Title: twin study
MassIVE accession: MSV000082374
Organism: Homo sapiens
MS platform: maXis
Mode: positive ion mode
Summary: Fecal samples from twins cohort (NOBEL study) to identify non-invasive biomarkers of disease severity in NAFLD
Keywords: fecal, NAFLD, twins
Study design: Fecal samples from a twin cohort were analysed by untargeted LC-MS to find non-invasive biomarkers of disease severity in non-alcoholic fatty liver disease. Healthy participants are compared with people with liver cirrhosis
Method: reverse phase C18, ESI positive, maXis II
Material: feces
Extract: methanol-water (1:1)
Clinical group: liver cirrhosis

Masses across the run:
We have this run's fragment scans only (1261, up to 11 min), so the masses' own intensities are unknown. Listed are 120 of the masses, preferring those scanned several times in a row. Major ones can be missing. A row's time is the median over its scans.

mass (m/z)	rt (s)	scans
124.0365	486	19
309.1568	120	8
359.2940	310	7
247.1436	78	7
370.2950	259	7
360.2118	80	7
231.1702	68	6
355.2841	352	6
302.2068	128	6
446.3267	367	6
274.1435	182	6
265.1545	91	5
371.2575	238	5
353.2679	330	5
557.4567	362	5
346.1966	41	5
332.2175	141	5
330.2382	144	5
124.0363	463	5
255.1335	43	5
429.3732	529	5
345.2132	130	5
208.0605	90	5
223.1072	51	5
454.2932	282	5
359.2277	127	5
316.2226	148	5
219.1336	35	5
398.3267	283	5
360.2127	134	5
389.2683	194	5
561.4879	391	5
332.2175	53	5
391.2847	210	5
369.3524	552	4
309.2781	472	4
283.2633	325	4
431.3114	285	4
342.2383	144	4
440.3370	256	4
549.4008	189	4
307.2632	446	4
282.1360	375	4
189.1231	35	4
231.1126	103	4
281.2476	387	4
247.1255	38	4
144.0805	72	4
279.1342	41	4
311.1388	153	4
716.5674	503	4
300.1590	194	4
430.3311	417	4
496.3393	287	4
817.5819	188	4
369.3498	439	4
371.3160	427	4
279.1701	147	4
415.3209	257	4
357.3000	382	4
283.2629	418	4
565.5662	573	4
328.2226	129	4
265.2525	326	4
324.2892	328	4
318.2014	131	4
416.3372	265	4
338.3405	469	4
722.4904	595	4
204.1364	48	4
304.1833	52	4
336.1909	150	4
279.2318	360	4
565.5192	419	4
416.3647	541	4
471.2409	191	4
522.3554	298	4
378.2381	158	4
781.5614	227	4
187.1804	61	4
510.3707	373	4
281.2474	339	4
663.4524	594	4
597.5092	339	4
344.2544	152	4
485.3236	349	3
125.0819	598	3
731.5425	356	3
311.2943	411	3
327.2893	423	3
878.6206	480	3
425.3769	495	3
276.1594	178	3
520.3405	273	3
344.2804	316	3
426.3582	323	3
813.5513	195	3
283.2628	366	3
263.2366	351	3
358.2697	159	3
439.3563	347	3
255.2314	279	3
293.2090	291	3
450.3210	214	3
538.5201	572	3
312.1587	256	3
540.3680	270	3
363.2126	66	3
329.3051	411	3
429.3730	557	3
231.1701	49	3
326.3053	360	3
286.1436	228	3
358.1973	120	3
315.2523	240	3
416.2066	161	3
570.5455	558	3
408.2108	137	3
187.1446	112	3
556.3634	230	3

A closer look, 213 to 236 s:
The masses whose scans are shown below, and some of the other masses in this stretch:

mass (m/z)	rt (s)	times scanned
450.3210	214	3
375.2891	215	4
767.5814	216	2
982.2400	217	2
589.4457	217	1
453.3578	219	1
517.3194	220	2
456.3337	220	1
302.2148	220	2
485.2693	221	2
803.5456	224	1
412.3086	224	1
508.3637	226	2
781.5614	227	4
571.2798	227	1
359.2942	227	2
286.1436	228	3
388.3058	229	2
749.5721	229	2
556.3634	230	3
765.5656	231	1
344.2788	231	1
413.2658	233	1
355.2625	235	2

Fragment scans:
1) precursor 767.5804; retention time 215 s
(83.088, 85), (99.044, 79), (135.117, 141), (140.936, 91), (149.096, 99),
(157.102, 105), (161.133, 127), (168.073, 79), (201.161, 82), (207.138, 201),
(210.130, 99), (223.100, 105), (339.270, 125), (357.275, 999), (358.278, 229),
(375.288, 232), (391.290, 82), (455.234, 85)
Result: Best ion formula, uncertain: C48H79O7+. Much of the strong signal is not assigned to this ion.

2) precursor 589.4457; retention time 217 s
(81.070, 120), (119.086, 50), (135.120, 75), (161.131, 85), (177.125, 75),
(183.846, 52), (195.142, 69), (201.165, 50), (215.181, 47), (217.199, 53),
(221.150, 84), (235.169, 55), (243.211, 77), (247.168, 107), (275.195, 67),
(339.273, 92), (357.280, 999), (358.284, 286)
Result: Best ion formula, uncertain: C36H61O6+.
Peaks:
81.070 = C6H9+
161.131 = C12H17+
235.169 = C15H23O2+
243.211 = C18H27+
247.168 = C16H23O2+
357.280 = C24H37O2+

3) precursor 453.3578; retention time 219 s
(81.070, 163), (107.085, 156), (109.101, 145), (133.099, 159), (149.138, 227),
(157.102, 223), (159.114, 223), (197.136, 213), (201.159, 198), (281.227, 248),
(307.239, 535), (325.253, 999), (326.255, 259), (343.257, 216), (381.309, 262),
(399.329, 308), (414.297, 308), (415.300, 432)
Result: The ion is C27H49O5+. This scan alone may not settle the call. Much of the strong signal is not assigned to this ion.

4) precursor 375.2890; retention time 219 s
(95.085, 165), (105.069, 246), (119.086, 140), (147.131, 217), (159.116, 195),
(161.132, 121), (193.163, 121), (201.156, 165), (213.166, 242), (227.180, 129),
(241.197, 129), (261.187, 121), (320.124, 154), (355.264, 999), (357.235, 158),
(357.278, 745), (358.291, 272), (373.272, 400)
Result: The ion is C24H39O3+. Possibly formed in the source.

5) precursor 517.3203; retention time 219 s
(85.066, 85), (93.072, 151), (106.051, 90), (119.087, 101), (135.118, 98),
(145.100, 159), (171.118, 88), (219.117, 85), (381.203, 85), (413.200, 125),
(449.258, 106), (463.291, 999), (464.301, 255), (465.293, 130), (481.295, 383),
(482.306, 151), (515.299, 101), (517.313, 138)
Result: The ion is C27H49O7S+. This scan alone may not settle the call.

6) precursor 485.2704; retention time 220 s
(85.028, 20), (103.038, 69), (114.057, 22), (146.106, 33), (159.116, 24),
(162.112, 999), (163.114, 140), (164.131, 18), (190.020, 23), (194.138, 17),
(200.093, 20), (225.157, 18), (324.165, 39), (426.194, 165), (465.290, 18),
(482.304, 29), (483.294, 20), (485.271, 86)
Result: Mass differences fit C3H9N to 426.194. By mass alone: 162.112 C7H16NO3+, 103.038 C4H7O3+. No confident formula. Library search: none.

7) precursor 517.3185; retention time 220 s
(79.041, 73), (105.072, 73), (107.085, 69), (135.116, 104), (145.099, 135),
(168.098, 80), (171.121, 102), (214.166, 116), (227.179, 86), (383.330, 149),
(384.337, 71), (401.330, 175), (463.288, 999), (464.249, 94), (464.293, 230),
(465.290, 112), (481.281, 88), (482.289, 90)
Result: The ion is C27H49O7S+.
Peaks:
107.085 = C8H11+
135.116 = C10H15+
227.179 = C17H23+
463.288 = C27H43O4S+ loss of 3 H2O

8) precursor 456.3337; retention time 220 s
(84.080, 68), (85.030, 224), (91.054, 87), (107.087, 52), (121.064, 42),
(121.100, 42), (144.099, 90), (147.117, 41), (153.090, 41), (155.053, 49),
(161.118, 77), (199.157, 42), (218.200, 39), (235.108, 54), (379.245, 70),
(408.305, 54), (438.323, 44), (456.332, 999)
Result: Mass differences fit H2O to 438.323. By mass alone: 147.117 C11H15+, 121.100 C9H13+, 91.054 C7H7+, 84.080 C5H10N+. Commonly read as 91.054 (benzyl or tropylium), 84.080 (lysine or pipecolate immonium), though other structures fit. No confident formula. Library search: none.

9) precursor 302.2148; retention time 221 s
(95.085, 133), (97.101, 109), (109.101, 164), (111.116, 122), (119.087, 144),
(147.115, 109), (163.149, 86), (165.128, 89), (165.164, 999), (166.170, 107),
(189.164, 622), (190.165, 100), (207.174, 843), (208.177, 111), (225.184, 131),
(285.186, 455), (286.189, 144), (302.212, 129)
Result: By mass alone: 165.164 C12H21+, 111.116 C8H15+, 109.101 C8H13+, 97.101 C7H13+, 95.085 C7H11+. No confident formula. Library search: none.

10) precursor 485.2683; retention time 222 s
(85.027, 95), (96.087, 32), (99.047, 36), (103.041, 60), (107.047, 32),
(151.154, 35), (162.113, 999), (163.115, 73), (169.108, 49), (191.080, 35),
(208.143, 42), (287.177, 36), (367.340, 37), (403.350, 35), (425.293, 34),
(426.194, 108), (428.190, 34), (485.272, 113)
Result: Mass differences fit C3H9N to 426.194. By mass alone: 162.113 C7H16NO3+, 85.027 C4H5O2+. No confident formula. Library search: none.

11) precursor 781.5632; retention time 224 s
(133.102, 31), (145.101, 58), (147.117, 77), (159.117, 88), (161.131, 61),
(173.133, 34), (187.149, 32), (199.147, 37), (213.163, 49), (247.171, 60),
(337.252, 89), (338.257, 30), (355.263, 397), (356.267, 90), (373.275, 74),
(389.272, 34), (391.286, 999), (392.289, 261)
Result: The ion is C48H77O8+.

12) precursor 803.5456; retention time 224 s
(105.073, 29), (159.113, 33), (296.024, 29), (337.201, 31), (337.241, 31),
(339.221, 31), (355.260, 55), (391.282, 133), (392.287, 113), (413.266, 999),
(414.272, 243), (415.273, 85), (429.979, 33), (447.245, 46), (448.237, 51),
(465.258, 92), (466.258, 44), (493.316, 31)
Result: Best ion formula, uncertain: C48H76NaO8+.
Peaks:
465.258 = C27H38NaO5+

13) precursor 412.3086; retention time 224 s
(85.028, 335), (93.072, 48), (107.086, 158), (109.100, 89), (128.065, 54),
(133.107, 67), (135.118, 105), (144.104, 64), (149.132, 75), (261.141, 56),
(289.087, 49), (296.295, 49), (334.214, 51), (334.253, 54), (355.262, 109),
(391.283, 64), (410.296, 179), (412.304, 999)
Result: By mass alone: 149.132 C11H17+, 109.100 C8H13+, 85.028 C4H5O2+. No confident formula. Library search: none.

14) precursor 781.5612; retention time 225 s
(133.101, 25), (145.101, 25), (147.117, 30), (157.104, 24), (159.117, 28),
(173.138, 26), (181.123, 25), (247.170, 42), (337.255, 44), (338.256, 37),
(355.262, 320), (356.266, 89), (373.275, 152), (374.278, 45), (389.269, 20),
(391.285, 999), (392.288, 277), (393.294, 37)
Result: The ion is C48H77O8+. Class: Steroids and steroid derivatives.
Peaks:
355.262 = C24H35O2+
373.275 = C24H37O3+
391.285 = C24H39O4+

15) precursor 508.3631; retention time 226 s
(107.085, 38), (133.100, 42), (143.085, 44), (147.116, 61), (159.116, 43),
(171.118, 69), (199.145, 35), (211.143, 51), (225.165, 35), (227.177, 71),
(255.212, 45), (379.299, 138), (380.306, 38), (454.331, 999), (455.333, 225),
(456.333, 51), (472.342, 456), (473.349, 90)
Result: Ion C29H50NO6+, likely [M+H]+ of C29H49NO6; structure open.
Peaks:
143.085 = C11H11+
147.116 = C11H15+
159.116 = C12H15+
379.299 = C27H39O+
454.331 = C29H44NO3+ loss of 3 H2O
456.333 = C25H46NO6+ loss of C4H4
472.342 = C29H46NO4+ loss of 2 H2O

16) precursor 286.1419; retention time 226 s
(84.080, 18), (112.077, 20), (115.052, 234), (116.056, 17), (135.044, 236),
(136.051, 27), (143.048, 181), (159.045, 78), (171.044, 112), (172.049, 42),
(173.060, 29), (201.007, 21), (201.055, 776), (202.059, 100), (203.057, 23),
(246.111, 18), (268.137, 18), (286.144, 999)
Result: The ion is C17H20NO3+.
Peaks:
135.044 = C8H7O2+ loss of C9H13NO
171.044 = C11H7O2+ loss of C6H13NO
201.055 = C12H9O3+ loss of C5H11N
286.144 = C17H20NO3+ (precursor)

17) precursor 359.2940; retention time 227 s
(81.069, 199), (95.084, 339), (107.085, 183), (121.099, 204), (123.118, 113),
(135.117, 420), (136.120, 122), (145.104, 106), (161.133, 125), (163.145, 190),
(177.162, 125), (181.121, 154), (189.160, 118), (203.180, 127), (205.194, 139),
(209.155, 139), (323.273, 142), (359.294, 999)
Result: The ion is C24H39O2+.

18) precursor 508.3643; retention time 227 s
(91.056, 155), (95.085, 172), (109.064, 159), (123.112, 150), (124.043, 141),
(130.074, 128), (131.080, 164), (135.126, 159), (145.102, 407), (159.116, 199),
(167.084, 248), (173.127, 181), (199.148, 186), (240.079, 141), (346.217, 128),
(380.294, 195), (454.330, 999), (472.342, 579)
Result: Best ion formula, uncertain: C29H50NO6+.

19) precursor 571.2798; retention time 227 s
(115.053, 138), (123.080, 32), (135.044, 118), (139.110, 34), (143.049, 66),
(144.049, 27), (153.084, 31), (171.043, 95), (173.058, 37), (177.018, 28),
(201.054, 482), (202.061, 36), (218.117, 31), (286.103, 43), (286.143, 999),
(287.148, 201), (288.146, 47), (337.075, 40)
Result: The ion is C34H39N2O6+. Class: Benzodioxoles.
Peaks:
115.053 = C9H7+
135.044 = C8H7O2+
143.049 = C10H7O+
171.043 = C11H7O2+
201.054 = C12H9O3+
286.143 = C17H20NO3+

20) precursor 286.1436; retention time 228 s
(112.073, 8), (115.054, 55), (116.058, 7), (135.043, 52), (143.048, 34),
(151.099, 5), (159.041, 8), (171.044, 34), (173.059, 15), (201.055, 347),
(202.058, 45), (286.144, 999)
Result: [M+H]+, C17H19NO3, O=C(C=CC=Cc1ccc2c(c1)OCO2)N1CCCCC1, Piperine [level 2] Isomers are not excluded.
Peaks:
115.054 = C9H7+ loss of C8H13NO3
135.043 = C8H7O2+ loss of C9H13NO
171.044 = C11H7O2+ loss of C6H13NO
173.059 = C11H9O2+ loss of C6H11NO
201.055 = C12H9O3+ loss of C5H11N
286.144 = C17H20NO3+ (precursor)

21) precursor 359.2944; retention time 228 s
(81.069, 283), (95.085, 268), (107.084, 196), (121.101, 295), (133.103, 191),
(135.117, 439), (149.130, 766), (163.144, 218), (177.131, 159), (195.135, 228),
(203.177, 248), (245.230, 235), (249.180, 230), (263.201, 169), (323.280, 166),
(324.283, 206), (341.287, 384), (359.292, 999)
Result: The ion is C24H39O2+. This scan alone may not settle the call.

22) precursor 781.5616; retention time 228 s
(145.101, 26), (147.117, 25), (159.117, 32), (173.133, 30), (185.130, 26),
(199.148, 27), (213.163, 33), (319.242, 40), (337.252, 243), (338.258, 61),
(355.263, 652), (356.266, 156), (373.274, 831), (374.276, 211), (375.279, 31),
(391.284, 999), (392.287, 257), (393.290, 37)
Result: The ion is C48H77O8+. Class: Steroids and steroid derivatives.
Peaks:
337.252 = C24H33O+
355.263 = C24H35O2+
373.274 = C24H37O3+
391.284 = C24H39O4+

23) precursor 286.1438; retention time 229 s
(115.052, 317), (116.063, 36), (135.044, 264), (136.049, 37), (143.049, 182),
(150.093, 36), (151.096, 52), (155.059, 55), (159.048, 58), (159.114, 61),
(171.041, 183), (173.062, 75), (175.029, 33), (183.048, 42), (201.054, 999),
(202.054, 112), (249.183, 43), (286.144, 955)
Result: The ion is C17H20NO3+. Class: Benzodioxoles. This scan alone may not settle the call.
Peaks:
135.044 = C8H7O2+ loss of C9H13NO
143.049 = C10H7O+ loss of C7H13NO2
201.054 = C12H9O3+ loss of C5H11N
286.144 = C17H20NO3+ (precursor)

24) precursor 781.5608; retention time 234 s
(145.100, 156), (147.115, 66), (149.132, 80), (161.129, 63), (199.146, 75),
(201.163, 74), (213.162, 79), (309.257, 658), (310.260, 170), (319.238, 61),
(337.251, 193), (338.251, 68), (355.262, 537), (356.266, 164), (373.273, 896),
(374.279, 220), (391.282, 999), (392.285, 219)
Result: The ion is C48H77O8+.
Peaks:
145.100 = C11H13+
149.132 = C11H17+
201.163 = C15H21+
309.257 = C23H33+
337.251 = C24H33O+
355.262 = C24H35O2+
373.273 = C24H37O3+
374.279 = C24H38O3+•
391.282 = C24H39O4+

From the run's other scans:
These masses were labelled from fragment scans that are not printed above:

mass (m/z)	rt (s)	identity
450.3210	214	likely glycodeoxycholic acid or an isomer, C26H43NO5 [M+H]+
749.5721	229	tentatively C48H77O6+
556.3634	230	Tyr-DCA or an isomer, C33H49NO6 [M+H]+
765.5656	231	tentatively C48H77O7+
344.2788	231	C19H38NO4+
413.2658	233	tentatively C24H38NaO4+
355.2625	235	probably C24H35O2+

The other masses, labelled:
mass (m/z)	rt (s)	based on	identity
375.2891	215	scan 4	probably C24H39O3+
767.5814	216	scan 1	tentatively C48H79O7+ (the spectrum may be mixed)
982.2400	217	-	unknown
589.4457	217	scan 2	tentatively C36H61O6+
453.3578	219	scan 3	probably C27H49O5+ (the spectrum may be mixed)
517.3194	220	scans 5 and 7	probably C27H49O7S+
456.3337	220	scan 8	unknown
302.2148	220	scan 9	unknown
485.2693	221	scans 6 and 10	unknown
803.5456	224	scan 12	tentatively C48H76NaO8+
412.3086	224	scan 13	unknown
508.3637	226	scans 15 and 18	probably C29H49NO6 [M+H]+
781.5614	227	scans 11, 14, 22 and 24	probably C48H77O8+
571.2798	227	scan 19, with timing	probably [2M+H]+ of the molecule that gives 286.1436 (putatively Piperine)
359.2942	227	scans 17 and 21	probably C24H39O2+
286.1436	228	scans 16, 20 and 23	putatively Piperine, C17H19NO3 [M+H]+
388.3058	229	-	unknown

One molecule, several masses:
- At 228 s, 2 masses probably come from one molecule, putatively Piperine (C17H19NO3): 286.1436 [M+H]+ and 571.2798 [2M+H]+.